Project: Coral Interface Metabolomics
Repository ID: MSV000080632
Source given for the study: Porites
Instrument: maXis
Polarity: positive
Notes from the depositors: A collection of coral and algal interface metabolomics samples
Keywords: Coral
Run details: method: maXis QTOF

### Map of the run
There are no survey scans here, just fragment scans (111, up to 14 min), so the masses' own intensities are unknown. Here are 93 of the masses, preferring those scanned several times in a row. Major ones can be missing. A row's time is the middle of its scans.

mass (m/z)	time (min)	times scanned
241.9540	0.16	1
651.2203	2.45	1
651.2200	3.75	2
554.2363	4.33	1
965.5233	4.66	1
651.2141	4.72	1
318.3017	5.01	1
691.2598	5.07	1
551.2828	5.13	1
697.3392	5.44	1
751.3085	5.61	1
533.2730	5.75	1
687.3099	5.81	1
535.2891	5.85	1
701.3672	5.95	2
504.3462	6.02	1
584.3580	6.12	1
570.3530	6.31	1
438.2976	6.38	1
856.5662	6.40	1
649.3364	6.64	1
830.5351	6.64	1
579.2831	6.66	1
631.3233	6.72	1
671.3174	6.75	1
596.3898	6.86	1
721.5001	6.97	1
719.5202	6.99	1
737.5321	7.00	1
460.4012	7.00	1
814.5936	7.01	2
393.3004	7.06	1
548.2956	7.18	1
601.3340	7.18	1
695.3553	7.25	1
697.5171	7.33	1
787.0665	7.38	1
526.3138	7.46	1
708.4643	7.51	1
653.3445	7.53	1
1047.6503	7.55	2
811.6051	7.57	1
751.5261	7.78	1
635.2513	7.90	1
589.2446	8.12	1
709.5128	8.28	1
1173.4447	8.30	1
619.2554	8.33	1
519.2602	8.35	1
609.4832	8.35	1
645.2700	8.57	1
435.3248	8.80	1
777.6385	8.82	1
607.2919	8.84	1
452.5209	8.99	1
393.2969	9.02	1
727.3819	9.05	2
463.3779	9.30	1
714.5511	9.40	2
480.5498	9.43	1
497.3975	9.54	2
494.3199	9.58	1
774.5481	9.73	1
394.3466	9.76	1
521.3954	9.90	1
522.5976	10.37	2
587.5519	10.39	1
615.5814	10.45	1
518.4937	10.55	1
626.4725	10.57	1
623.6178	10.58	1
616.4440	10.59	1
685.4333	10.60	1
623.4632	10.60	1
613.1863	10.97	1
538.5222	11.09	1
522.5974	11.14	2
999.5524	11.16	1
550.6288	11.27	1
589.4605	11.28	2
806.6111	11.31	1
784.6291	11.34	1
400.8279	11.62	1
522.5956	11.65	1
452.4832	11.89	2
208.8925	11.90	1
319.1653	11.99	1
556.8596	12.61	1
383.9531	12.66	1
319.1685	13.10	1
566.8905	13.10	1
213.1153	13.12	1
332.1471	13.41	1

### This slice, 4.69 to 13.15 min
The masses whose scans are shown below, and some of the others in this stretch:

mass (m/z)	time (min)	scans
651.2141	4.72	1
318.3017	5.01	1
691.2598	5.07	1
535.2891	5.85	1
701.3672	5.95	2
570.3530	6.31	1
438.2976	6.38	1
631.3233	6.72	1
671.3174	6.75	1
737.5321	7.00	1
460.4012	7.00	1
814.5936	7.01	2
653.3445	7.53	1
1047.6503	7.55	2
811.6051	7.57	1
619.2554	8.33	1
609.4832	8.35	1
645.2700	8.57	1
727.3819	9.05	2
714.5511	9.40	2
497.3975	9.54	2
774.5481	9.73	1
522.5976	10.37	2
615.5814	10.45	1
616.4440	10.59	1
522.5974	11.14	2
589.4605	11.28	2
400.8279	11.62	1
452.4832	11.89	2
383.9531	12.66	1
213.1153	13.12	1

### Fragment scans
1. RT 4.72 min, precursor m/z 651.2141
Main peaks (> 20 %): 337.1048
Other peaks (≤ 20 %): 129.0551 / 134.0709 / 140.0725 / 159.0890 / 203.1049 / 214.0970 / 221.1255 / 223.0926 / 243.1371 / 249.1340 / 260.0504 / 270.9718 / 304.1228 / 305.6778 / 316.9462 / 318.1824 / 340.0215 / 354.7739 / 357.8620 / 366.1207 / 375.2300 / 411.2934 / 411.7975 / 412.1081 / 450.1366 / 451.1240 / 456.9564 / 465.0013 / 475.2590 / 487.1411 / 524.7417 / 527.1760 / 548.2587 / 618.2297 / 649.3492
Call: Fragments with one fitting formula: 134.0709 C7H8N3+, 129.0551 C6H9O3+. No confident formula. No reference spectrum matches.

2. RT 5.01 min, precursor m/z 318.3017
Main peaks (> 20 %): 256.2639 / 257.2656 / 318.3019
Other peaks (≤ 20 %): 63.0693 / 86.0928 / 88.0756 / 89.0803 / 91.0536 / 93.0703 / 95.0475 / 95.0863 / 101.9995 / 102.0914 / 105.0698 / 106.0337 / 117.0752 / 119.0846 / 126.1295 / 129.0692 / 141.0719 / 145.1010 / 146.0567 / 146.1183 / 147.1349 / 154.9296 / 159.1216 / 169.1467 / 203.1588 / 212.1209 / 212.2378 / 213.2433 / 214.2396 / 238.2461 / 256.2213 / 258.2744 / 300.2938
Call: Tentative composition C18H40NO3+. A better scan would help confirm this.
Peak assignments:
88.0756: C4H10NO+
91.0536: C7H7+
93.0703: C7H9+
95.0863: C7H11+
102.0914: C5H12NO+
105.0698: C8H9+
119.0846: C9H11+
146.1183: C7H16NO2+
212.2378: C14H30N+
256.2639: C16H34NO+
318.3019: precursor

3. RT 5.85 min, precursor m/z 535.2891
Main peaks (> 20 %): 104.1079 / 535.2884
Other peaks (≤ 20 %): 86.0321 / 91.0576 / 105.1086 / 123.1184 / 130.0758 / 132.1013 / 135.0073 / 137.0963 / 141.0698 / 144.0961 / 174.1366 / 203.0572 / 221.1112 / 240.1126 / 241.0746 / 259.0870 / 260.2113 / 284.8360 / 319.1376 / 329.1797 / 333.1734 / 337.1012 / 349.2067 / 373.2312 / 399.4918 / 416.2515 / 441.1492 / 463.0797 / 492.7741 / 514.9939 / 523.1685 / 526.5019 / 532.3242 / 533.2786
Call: Fragments with one fitting formula: 141.0698 C11H9+, 137.0963 C9H13O+. No confident formula. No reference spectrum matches.

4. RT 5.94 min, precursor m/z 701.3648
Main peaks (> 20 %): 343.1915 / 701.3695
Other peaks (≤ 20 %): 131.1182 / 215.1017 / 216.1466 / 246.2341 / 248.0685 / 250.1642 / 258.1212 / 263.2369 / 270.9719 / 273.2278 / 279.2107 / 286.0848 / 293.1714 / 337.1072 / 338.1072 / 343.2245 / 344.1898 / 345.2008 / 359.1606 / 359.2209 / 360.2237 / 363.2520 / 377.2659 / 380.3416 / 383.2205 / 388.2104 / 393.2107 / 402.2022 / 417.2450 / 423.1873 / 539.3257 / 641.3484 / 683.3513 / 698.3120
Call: Fragments with one fitting formula: 131.1182 C6H15N2O+. Ranked ion formulas (unconfirmed): C37H53N2O11+, score 0.50. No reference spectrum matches.

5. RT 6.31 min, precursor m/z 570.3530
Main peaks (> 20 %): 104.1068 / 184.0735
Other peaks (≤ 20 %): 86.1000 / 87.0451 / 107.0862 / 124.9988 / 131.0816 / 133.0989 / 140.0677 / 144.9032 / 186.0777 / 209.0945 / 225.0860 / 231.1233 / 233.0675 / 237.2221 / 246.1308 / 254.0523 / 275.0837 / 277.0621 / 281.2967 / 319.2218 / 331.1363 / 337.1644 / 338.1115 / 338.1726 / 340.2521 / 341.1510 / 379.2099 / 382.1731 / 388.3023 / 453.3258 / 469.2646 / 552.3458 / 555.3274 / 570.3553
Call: lysophosphatidylcholine; LPC 22:5; C30H52NO7P; [M+H]+. Double-bond position and branching are not determined.
Peak assignments:
104.1068: C5H14NO+
107.0862: C8H11+
124.9988: C2H6O4P+
184.0735: C5H15NO4P+
209.0945: C8H18O4P+
237.2221: C16H29O+
275.0837: C15H16O3P+
277.0621: C14H14O4P+
338.1726: C14H29NO6P+
341.1510: C17H26O5P+
552.3458: C30H51NO6P+
570.3553: precursor

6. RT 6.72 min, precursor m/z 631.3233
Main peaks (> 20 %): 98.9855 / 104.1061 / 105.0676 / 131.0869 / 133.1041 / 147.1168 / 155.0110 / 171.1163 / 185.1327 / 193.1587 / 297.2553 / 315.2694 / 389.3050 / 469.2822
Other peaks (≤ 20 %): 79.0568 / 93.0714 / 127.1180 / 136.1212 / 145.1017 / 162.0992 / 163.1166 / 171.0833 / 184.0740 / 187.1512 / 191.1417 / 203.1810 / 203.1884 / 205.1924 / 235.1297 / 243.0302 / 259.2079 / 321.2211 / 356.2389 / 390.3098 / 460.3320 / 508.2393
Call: Tentative composition C36H48NaO8+.
Peak assignments:
145.1017: C11H13+
147.1168: C11H15+
171.1163: C13H15+
185.1327: C14H17+
193.1587: C13H21O+
235.1297: C12H20NaO3+
315.2694: C22H35O+
321.2211: C23H29O+
389.3050: C25H41O3+

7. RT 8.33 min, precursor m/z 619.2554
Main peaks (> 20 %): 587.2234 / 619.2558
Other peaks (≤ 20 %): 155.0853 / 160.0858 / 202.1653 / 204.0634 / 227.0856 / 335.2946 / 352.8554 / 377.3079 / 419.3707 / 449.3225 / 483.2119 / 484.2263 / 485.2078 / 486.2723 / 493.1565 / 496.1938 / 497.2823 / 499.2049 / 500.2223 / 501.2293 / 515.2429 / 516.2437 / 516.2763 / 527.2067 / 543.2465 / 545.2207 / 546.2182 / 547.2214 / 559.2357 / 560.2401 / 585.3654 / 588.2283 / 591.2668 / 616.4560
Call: Losses from the precursor: C2H4O2 to 559.2357. Fragments with one fitting formula: 155.0853 C12H11+. No confident formula. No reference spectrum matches.

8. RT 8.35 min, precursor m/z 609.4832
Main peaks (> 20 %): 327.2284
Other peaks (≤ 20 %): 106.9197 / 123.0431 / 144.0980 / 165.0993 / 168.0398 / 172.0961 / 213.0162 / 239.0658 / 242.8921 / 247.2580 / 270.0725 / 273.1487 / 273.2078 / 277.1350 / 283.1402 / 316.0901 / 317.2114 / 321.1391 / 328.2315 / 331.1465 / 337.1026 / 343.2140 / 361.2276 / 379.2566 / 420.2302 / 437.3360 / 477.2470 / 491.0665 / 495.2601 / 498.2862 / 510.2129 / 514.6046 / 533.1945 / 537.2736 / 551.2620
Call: Tentative composition C38H66NaO4+.
Peak assignments:
123.0431: C7H7O2+
273.1487: C17H21O3+
317.2114: C20H29O3+
327.2284: C20H32NaO2+

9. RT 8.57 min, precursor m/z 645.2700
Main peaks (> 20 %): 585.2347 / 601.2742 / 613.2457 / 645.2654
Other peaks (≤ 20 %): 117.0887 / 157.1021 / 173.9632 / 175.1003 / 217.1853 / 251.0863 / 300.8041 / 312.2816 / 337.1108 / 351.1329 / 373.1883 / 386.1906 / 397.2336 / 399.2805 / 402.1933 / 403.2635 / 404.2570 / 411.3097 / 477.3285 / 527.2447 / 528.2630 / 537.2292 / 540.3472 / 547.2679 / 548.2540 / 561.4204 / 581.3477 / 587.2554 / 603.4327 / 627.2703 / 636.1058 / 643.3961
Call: Tentative composition C35H42NaO10+. A better scan would help confirm this.

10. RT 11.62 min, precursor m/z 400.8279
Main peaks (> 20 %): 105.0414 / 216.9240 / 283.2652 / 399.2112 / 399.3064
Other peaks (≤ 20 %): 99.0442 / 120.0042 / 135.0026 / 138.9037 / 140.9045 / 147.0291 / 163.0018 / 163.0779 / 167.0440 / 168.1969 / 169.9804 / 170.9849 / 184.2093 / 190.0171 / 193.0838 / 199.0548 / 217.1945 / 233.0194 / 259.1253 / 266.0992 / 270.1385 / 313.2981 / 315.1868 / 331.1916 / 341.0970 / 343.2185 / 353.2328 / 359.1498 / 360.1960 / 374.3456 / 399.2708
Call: Fragments with one fitting formula: 99.0442 C5H7O2+. No confident formula. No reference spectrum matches.

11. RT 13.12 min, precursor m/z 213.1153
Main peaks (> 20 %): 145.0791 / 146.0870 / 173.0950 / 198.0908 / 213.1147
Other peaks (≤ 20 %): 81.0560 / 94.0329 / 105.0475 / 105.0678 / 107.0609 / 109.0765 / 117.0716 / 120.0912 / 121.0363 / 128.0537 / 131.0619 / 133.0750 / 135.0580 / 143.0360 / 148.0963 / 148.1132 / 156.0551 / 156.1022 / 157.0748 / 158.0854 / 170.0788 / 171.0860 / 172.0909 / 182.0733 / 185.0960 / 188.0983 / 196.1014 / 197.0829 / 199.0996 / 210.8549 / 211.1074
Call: Losses from the precursor: CH5N to 182.0733. Fragments with one fitting formula: 109.0765 C6H9N2+, 107.0609 C6H7N2+. No confident formula. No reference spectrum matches.

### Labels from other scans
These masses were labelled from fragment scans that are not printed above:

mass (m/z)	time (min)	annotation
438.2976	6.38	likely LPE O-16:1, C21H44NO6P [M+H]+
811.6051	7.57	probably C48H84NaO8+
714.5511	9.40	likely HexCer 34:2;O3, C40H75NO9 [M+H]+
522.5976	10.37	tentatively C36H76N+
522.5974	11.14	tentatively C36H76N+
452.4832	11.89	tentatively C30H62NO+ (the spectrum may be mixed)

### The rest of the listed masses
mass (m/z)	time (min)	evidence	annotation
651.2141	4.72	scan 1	unlabelled
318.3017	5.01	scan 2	tentatively C18H40NO3+
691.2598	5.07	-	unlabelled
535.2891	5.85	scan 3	unlabelled
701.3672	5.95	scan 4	unlabelled
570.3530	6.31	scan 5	LPC 22:5, C30H52NO7P [M+H]+
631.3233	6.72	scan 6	tentatively C36H48NaO8+
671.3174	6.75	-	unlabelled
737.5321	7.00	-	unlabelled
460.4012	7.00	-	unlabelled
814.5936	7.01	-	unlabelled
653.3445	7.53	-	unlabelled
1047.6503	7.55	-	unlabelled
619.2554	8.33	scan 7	unlabelled
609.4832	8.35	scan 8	tentatively C38H66NaO4+
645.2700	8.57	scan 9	tentatively C35H42NaO10+
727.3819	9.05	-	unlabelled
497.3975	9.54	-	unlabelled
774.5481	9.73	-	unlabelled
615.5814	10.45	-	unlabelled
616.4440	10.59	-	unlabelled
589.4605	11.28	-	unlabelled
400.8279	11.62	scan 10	unlabelled
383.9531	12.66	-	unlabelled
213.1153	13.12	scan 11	unlabelled